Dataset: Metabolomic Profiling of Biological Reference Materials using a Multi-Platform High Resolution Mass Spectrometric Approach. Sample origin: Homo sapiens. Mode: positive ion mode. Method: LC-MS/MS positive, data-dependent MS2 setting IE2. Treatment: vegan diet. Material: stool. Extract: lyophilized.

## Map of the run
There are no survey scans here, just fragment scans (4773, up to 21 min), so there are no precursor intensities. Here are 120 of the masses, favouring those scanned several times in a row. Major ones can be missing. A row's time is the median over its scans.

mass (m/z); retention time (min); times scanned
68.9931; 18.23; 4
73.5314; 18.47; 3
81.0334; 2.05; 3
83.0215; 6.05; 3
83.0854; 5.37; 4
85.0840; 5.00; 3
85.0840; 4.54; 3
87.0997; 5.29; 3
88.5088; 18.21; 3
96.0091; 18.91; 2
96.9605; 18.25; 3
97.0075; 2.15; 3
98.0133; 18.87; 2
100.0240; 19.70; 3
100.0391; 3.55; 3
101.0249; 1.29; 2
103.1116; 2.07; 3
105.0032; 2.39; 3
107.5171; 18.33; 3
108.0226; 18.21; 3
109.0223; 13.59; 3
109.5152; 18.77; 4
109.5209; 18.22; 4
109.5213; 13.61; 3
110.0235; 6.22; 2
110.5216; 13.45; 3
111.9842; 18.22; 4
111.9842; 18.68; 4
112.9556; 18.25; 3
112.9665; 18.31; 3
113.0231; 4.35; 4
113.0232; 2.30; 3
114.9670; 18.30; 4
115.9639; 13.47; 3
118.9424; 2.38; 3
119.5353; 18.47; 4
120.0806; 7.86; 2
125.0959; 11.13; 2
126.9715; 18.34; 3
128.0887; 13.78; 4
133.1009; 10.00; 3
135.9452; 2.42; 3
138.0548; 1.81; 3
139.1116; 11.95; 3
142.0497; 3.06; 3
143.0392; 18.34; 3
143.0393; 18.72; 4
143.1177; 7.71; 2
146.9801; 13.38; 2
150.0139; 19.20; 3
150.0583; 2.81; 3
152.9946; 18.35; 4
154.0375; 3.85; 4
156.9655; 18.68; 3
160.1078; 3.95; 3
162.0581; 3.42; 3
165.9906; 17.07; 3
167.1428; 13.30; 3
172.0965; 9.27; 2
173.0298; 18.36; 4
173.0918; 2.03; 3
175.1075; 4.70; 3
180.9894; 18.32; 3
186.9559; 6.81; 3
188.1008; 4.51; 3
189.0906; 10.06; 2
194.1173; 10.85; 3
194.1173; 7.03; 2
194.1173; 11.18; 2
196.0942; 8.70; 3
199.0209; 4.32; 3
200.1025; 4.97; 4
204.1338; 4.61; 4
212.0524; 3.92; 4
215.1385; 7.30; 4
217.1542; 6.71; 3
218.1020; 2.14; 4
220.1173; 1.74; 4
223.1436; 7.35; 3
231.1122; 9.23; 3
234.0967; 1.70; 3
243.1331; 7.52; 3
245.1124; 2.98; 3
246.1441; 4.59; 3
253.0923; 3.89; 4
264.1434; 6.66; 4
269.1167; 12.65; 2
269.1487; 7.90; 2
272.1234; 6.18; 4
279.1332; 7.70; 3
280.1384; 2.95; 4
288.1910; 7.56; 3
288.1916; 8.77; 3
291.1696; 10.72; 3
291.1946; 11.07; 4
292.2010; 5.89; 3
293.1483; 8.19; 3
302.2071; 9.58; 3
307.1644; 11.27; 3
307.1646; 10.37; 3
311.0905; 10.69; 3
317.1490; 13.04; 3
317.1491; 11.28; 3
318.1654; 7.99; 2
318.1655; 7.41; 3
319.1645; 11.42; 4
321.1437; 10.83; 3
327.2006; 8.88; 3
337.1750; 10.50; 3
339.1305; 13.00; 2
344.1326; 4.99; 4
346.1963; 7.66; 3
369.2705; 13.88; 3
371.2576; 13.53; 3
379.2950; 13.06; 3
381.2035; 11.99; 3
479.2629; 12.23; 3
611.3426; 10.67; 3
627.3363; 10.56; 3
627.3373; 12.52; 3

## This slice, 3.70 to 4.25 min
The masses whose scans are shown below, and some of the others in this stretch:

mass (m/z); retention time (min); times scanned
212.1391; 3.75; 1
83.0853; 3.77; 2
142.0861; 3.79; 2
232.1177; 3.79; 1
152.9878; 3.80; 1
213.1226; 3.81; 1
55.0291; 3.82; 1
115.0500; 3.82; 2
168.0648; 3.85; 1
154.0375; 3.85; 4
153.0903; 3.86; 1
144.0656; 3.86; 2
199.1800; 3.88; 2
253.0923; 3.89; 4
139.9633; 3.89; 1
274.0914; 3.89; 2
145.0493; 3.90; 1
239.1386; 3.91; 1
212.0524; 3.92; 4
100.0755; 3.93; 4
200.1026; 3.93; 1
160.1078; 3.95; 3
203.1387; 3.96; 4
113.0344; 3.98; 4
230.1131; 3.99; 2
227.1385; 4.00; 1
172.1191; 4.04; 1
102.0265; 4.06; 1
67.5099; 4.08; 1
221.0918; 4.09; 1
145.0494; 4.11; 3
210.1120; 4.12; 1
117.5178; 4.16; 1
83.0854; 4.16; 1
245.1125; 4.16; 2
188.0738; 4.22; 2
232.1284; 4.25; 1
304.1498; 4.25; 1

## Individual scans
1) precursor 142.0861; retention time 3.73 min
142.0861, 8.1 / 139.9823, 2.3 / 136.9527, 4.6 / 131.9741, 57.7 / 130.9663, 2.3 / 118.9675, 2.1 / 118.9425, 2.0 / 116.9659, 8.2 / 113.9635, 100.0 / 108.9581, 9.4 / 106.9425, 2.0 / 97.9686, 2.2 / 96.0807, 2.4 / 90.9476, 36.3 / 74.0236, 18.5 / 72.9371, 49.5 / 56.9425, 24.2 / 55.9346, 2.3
Ion formula probably C7H12NO2+. Much of the strong signal is not assigned to this ion.

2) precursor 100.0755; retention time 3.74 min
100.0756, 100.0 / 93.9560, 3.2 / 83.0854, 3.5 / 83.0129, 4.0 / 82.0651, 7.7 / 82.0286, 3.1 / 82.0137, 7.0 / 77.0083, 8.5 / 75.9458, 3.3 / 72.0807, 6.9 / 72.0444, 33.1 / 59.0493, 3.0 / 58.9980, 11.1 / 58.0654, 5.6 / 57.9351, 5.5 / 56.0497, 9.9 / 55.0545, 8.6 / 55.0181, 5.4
The ion is C5H10NO+.
Annotated peaks:
  55.0181 C3H3O+ loss of C2H7N
  55.0545 C4H7+ loss of CH3NO
  56.0497 C3H6N+ loss of C2H4O
  58.0654 C3H8N+ loss of C2H2O
  59.0493 C3H7O+ loss of C2H3N
  72.0444 C3H6NO+ loss of C2H4
  72.0807 C4H10N+ loss of CO
  82.0651 C5H8N+ loss of H2O
  100.0756 C5H10NO+ precursor

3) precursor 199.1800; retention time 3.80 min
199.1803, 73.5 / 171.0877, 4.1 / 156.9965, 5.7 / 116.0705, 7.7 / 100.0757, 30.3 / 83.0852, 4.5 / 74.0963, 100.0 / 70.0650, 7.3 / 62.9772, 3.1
C11H23N2O+; most likely C11H22N2O as [M+H]+. No structure assigned.
Annotated peaks:
  70.0650 C4H8N+ loss of C7H15NO
  74.0963 C4H12N+ loss of C7H11NO
  83.0852 C6H11+ loss of C5H12N2O
  100.0757 C5H10NO+ loss of C6H13N
  199.1803 C11H23N2O+ precursor
Possible structures for C11H22N2O [M+H]+ (probability):
  3-cyclohexyl-1,1-diethylurea, CCN(CC)C(=O)NC1CCCCC1 (0.20)
  none of these (0.80)

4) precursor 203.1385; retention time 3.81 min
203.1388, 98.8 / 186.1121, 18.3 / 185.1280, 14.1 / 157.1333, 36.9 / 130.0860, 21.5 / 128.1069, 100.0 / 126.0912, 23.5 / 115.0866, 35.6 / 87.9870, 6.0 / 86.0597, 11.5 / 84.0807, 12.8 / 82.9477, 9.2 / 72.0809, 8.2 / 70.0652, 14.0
C9H19N2O3+; most likely C9H18N2O3 as [M+H]+. No structure assigned.
Annotated peaks:
  70.0652 C4H8N+ loss of C5H11NO3
  72.0809 C4H10N+ loss of C5H9NO3
  84.0807 C5H10N+ loss of C4H9NO3
  86.0597 C4H8NO+ loss of C5H11NO2
  115.0866 C5H11N2O+ loss of C4H8O2
  126.0912 C7H12NO+ loss of C2H7NO2
  128.1069 C7H14NO+ loss of C2H5NO2
  130.0860 C6H12NO2+ loss of C3H7NO
  157.1333 C8H17N2O+ loss of CH2O2
  185.1280 C9H17N2O2+ loss of H2O
  186.1121 C9H16NO3+ loss of NH3
  203.1388 C9H19N2O3+ precursor

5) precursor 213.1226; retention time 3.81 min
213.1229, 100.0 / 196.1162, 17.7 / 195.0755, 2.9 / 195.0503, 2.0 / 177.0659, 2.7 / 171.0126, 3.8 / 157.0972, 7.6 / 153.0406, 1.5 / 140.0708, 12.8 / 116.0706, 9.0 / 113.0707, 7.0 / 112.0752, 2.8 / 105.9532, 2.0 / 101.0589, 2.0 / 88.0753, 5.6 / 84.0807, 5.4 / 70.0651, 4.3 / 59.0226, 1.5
C10H17N2O3+; most likely C10H16N2O3 as [M+H]+. No structure assigned. This scan alone may not settle the call.
Annotated peaks:
  70.0651 C4H8N+ loss of C6H9NO3
  84.0807 C5H10N+ loss of C5H7NO3
  88.0753 C4H10NO+ loss of C6H7NO2
  101.0589 C5H9O2+ loss of C5H8N2O
  112.0752 C6H10NO+ loss of C4H7NO2
  113.0707 C5H9N2O+ loss of C5H8O2
  116.0706 C5H10NO2+ loss of C5H7NO
  140.0708 C7H10NO2+ loss of C3H7NO
  157.0972 C7H13N2O2+ loss of C3H4O
  213.1229 C10H17N2O3+ precursor
Possible structures for C10H16N2O3 [M+H]+ (probability):
  Pro-Pro, O=C(O)C1CCCN1C(=O)C1CCCN1 (0.48)
  none of these (0.52)

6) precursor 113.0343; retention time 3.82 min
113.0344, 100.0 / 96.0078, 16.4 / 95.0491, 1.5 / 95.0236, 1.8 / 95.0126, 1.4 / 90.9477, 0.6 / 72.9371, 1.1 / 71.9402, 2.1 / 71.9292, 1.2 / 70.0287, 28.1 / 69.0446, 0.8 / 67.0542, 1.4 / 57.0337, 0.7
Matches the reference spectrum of Uracil. Formula C4H4N2O2, ion [M+H]+, structure O=c1cc[nH]c(=O)[nH]1.
Annotated peaks:
  69.0446 C3H5N2+ loss of CO2
  70.0287 C3H4NO+ loss of HNCO
  95.0236 C4H3N2O+ loss of H2O
  96.0078 C4H2NO2+ loss of NH3
  113.0344 C4H5N2O2+ precursor

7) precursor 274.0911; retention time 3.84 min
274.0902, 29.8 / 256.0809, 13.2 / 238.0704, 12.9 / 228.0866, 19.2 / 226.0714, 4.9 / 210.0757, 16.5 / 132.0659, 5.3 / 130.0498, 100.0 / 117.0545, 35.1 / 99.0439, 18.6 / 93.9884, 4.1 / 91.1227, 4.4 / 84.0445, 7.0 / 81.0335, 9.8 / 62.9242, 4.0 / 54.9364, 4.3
The ion is C11H16NO7+.
Annotated peaks:
  81.0335 C5H5O+ loss of C6H11NO6
  84.0445 C4H6NO+ loss of C7H10O6
  99.0439 C5H7O2+ loss of C6H9NO5
  117.0545 C5H9O3+ loss of C6H7NO4
  130.0498 C5H8NO3+ loss of C6H8O4
  132.0659 C5H10NO3+ loss of C6H6O4
  210.0757 C10H12NO4+ loss of CH2O2 + H2O
  226.0714 C10H12NO5+ loss of CH4O2
  228.0866 C10H14NO5+ loss of CH2O2
  238.0704 C11H12NO5+ loss of 2 H2O
  256.0809 C11H14NO6+ loss of H2O
  274.0902 C11H16NO7+ precursor

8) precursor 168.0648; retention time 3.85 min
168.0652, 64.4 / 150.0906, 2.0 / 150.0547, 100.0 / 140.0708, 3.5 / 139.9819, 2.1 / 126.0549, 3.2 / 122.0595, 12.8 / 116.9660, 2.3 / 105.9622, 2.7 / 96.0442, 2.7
C8H10NO3+; most likely C8H9NO3 as [M+H]+. No structure assigned.
Annotated peaks:
  122.0595 C7H8NO+ loss of CH2O2
  150.0547 C8H8NO2+ loss of H2O
  168.0652 C8H10NO3+ precursor

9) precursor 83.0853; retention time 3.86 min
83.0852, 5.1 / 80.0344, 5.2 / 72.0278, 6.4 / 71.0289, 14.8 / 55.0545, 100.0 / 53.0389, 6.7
The ion is C6H11+.
Annotated peaks:
  53.0389 C4H5+ loss of C2H6
  55.0545 C4H7+ loss of C2H4
  83.0852 C6H11+ precursor
Possible structures for C6H12O [M+H-H2O]+ (probability):
  3-Hexen-1-ol, CCC=CCCO (0.20)
  1-hexen-3-ol, C=CC(O)CCC (0.08)
  Cyclohexanol, OC1CCCCC1 (0.06)
  none of these (0.66)

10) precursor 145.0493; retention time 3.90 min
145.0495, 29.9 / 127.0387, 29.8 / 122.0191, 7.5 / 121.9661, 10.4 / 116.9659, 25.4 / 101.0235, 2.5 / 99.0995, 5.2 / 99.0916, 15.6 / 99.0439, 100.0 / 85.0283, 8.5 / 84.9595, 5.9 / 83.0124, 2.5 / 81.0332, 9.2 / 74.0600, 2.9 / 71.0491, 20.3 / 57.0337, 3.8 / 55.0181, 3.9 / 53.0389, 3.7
The ion is C6H9O4+.
Annotated peaks:
  71.0491 C4H7O+ loss of C2H2O3
  81.0332 C5H5O+ loss of CH2O2 + H2O
  85.0283 C4H5O2+ loss of C2H4O2
  99.0439 C5H7O2+ loss of CH2O2
  127.0387 C6H7O3+ loss of H2O
  145.0495 C6H9O4+ precursor

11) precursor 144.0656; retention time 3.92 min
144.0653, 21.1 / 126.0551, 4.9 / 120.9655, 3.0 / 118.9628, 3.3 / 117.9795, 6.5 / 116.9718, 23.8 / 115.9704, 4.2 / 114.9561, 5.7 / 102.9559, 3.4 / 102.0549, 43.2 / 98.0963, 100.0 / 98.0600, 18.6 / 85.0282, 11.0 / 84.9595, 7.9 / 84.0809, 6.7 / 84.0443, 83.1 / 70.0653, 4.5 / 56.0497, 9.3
The ion is C6H10NO3+.
Annotated peaks:
  56.0497 C3H6N+ loss of C3H4O3
  70.0653 C4H8N+ loss of C2H2O3
  84.0443 C4H6NO+ loss of C2H4O2
  85.0282 C4H5O2+ loss of C2H5NO
  98.0600 C5H8NO+ loss of CH2O2
  102.0549 C4H8NO2+ loss of C2H2O
  126.0551 C6H8NO2+ loss of H2O
  144.0653 C6H10NO3+ precursor

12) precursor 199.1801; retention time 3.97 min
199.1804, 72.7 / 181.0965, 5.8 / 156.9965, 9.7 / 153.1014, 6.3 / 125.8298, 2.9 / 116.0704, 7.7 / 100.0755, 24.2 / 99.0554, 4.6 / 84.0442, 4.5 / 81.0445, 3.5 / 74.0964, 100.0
C11H23N2O+; most likely C11H22N2O as [M+H]+. No structure assigned.
Annotated peaks:
  74.0964 C4H12N+ loss of C7H11NO
  84.0442 C4H6NO+ loss of C7H17N
  99.0554 C4H7N2O+ loss of C7H16
  100.0755 C5H10NO+ loss of C6H13N
  199.1804 C11H23N2O+ precursor
Possible structures for C11H22N2O [M+H]+ (probability):
  3-cyclohexyl-1,1-diethylurea, CCN(CC)C(=O)NC1CCCCC1 (0.20)
  none of these (0.80)

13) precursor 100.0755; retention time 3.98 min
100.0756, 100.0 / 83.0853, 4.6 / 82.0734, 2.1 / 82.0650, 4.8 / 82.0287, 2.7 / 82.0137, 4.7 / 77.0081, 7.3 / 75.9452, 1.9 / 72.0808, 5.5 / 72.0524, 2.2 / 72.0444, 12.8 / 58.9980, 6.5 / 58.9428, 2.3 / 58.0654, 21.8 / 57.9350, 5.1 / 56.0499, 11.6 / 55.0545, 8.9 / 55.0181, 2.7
The ion is C5H10NO+.
Annotated peaks:
  55.0181 C3H3O+ loss of C2H7N
  55.0545 C4H7+ loss of CH3NO
  56.0499 C3H6N+ loss of C2H4O
  58.0654 C3H8N+ loss of C2H2O
  72.0444 C3H6NO+ loss of C2H4
  72.0808 C4H10N+ loss of CO
  82.0650 C5H8N+ loss of H2O
  100.0756 C5H10NO+ precursor

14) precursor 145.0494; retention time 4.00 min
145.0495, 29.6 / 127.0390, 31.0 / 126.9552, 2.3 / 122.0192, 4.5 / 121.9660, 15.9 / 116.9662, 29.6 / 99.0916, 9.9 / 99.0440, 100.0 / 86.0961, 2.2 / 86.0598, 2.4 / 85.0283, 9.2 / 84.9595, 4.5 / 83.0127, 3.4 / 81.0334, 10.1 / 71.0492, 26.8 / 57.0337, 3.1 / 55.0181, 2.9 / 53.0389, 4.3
The ion is C6H9O4+.
Annotated peaks:
  53.0389 C4H5+ loss of C2H4O4
  71.0492 C4H7O+ loss of C2H2O3
  81.0334 C5H5O+ loss of CH2O2 + H2O
  85.0283 C4H5O2+ loss of C2H4O2
  99.0440 C5H7O2+ loss of CH2O2
  127.0390 C6H7O3+ loss of H2O
  145.0495 C6H9O4+ precursor

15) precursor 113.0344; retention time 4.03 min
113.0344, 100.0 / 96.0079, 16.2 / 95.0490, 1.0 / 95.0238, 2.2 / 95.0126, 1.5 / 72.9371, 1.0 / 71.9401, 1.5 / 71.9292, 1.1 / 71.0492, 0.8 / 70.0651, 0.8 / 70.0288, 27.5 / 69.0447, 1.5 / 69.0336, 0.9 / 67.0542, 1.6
[M+H]+ of Uracil (C4H4N2O2); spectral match. O=c1cc[nH]c(=O)[nH]1 No standard was run, so an isomer is possible.
Annotated peaks:
  69.0447 C3H5N2+ loss of CO2
  70.0288 C3H4NO+ loss of HNCO
  95.0238 C4H3N2O+ loss of H2O
  96.0079 C4H2NO2+ loss of NH3
  113.0344 C4H5N2O2+ precursor

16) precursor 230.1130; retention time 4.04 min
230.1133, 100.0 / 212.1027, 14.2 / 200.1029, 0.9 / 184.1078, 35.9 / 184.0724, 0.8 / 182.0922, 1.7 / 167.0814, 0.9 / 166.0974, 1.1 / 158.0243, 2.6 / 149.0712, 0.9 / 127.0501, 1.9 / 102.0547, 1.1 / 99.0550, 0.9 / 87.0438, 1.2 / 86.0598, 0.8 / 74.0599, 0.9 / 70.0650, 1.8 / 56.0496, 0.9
C9H16N3O4+; most likely C9H15N3O4 as [M+H]+. No structure assigned.
Annotated peaks:
  70.0650 C4H8N+ loss of C5H8N2O4
  127.0501 C5H7N2O2+ loss of C4H9NO2
  182.0922 C8H12N3O2+ loss of CH4O2
  184.1078 C8H14N3O2+ loss of CH2O2
  212.1027 C9H14N3O3+ loss of H2O
  230.1133 C9H16N3O4+ precursor

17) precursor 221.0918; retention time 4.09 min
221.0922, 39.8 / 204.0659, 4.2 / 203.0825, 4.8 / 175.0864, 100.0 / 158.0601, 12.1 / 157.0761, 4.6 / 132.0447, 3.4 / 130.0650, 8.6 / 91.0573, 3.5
C11H13N2O3+; most likely C11H12N2O3 as [M+H]+. No structure assigned.
Annotated peaks:
  130.0650 C9H8N+ loss of C2H5NO3
  157.0761 C10H9N2+ loss of CH2O2 + H2O
  158.0601 C10H8NO+ loss of CH5NO2
  175.0864 C10H11N2O+ loss of CH2O2
  204.0659 C11H10NO3+ loss of NH3
  221.0922 C11H13N2O3+ precursor
Possible structures for C11H12N2O3 [M+H]+ (probability):
  Oxindolylalanine, NC(CC1C(=O)Nc2ccccc21)C(=O)O (0.38)
  O=C(O)C1CC2c3ccccc3NOC2N1 (0.04)
  2-(3-amino-2-oxo-3,4-dihydro-1H-quinolin-4-yl)acetic acid, NC1C(=O)Nc2ccccc2C1CC(=O)O (0.04)
  O=C(O)C1CC2(O)c3ccccc3NC2N1 (0.03)
  none of these (0.51)

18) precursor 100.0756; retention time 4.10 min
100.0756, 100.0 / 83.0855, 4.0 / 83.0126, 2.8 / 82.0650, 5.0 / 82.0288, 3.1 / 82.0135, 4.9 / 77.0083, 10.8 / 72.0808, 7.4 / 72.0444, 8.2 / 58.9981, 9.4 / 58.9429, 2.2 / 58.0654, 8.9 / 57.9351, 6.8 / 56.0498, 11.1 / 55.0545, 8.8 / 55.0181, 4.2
The ion is C5H10NO+.
Annotated peaks:
  55.0181 C3H3O+ loss of C2H7N
  55.0545 C4H7+ loss of CH3NO
  56.0498 C3H6N+ loss of C2H4O
  58.0654 C3H8N+ loss of C2H2O
  72.0444 C3H6NO+ loss of C2H4
  72.0808 C4H10N+ loss of CO
  82.0650 C5H8N+ loss of H2O
  100.0756 C5H10NO+ precursor

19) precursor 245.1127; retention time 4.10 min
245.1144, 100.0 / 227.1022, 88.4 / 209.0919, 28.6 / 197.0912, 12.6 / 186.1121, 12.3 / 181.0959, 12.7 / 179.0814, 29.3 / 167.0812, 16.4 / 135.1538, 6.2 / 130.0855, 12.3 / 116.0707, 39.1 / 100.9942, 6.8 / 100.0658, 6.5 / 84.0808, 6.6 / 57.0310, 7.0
The ion is C10H17N2O5+.
Annotated peaks:
  84.0808 C5H10N+ loss of C5H7NO5
  116.0707 C5H10NO2+ loss of C5H7NO3
  130.0855 C6H12NO2+ loss of C4H5NO3
  167.0812 C8H11N2O2+ loss of C2H6O3
  179.0814 C9H11N2O2+
  181.0959 C9H13N2O2+ loss of CH2O2 + H2O
  186.1121 C9H16NO3+ loss of CHNO2
  197.0912 C9H13N2O3+ loss of CH4O2
  209.0919 C10H13N2O3+ loss of 2 H2O
  227.1022 C10H15N2O4+ loss of H2O
  245.1144 C10H17N2O5+ precursor
Possible structures for C10H16N2O5 [M+H]+ (probability):
  Glu-Pro, NC(CCC(=O)O)C(=O)N1CCCC1C(=O)O (0.24)
  none of these (0.76)

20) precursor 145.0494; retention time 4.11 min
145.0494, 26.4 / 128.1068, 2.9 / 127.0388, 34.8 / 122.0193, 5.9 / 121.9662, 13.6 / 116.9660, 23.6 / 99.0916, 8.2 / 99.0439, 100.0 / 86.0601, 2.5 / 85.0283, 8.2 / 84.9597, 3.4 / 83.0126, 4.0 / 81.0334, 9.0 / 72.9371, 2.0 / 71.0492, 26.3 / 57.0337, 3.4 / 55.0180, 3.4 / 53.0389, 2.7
The ion is C6H9O4+.
Annotated peaks:
  71.0492 C4H7O+ loss of C2H2O3
  81.0334 C5H5O+ loss of CH2O2 + H2O
  83.0126 C4H3O2+ loss of C2H6O2
  85.0283 C4H5O2+ loss of C2H4O2
  99.0439 C5H7O2+ loss of CH2O2
  127.0388 C6H7O3+ loss of H2O
  145.0494 C6H9O4+ precursor

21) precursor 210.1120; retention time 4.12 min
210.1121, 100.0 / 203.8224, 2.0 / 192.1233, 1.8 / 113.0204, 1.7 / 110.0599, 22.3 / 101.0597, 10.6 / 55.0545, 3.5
The ion is C11H16NO3+.
Annotated peaks:
  55.0545 C4H7+ loss of C7H9NO3
  101.0597 C5H9O2+ loss of C6H7NO
  110.0599 C6H8NO+ loss of C5H8O2
  210.1121 C11H16NO3+ precursor

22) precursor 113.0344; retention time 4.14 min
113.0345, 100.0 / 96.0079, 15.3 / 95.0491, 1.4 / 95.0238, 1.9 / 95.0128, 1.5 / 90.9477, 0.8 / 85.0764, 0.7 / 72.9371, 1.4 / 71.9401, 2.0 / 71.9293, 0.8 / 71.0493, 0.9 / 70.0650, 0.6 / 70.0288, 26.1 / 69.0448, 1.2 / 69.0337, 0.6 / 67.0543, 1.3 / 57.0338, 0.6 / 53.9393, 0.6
C4H5N2O2+; most likely C4H4N2O2 as [M+H]+. No structure assigned.
Annotated peaks:
  69.0448 C3H5N2+ loss of CO2
  70.0288 C3H4NO+ loss of HNCO
  95.0238 C4H3N2O+ loss of H2O
  96.0079 C4H2NO2+ loss of NH3
  113.0345 C4H5N2O2+ precursor
Possible structures for C4H4N2O2 [M+H]+ (probability):
  Uracil, O=c1cc[nH]c(=O)[nH]1 (0.38)
  none of these (0.62)

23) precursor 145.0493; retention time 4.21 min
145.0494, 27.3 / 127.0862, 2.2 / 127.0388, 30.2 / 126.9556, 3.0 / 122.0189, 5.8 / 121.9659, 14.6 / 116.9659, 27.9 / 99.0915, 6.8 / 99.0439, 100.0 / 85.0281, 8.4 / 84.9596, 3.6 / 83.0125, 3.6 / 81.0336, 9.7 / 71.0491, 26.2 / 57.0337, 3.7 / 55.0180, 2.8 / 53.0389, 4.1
The ion is C6H9O4+.
Annotated peaks:
  53.0389 C4H5+ loss of C2H4O4
  71.0491 C4H7O+ loss of C2H2O3
  81.0336 C5H5O+ loss of CH2O2 + H2O
  85.0281 C4H5O2+ loss of C2H4O2
  99.0439 C5H7O2+ loss of CH2O2
  127.0388 C6H7O3+ loss of H2O
  145.0494 C6H9O4+ precursor

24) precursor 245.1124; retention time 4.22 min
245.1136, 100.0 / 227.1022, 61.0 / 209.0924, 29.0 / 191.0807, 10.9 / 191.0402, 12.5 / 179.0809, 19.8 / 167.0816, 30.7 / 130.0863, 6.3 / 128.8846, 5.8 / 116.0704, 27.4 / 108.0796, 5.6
The ion is C10H17N2O5+.
Annotated peaks:
  116.0704 C5H10NO2+ loss of C5H7NO3
  130.0863 C6H12NO2+ loss of C4H5NO3
  167.0816 C8H11N2O2+ loss of C2H6O3
  179.0809 C9H11N2O2+
  191.0807 C10H11N2O2+ loss of 3 H2O
  209.0924 C10H13N2O3+ loss of 2 H2O
  227.1022 C10H15N2O4+ loss of H2O
  245.1136 C10H17N2O5+ precursor
Possible structures for C10H16N2O5 [M+H]+ (probability):
  Glu-Pro, NC(CCC(=O)O)C(=O)N1CCCC1C(=O)O (0.24)
  none of these (0.76)

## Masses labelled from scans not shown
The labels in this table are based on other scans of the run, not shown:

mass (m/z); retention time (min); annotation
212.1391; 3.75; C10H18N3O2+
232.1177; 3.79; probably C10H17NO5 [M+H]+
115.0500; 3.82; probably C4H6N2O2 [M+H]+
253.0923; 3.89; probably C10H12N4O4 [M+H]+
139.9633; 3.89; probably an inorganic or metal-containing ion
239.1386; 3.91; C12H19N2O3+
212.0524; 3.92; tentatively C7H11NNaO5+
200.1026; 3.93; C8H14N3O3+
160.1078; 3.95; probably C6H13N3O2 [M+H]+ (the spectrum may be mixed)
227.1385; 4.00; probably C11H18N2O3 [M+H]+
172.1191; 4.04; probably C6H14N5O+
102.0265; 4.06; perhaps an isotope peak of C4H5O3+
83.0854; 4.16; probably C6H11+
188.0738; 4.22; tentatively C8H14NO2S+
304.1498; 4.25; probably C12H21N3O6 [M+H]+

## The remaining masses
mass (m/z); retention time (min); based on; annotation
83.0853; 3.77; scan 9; C6H11+
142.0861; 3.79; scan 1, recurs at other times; tentatively C7H12NO2+ (the spectrum may be mixed) (perhaps background, or a peak's tail)
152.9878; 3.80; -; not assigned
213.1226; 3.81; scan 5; probably C10H16N2O3 [M+H]+
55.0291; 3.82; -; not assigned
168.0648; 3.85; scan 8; probably C8H9NO3 [M+H]+
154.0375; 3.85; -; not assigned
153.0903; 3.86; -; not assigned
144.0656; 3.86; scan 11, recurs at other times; C6H10NO3+ (perhaps background, or a peak's tail)
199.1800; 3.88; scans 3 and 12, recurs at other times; probably C11H22N2O [M+H]+ (perhaps background, or a peak's tail)
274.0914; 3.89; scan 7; C11H16NO7+
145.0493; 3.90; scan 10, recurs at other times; C6H9O4+ (perhaps background, or a peak's tail)
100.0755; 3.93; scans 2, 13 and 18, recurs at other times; C5H10NO+ (perhaps background, or a peak's tail)
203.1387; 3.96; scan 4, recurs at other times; probably C9H18N2O3 [M+H]+ (perhaps background, or a peak's tail)
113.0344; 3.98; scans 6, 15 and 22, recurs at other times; putatively Uracil, C4H4N2O2 [M+H]+ (perhaps background, or a peak's tail)
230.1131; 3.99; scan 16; probably C9H15N3O4 [M+H]+
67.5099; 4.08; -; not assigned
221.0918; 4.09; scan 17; probably C11H12N2O3 [M+H]+
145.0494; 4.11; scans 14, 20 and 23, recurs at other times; C6H9O4+ (perhaps background, or a peak's tail)
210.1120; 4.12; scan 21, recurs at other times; C11H16NO3+ (perhaps background, or a peak's tail)
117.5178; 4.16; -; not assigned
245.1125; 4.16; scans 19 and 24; C10H17N2O5+
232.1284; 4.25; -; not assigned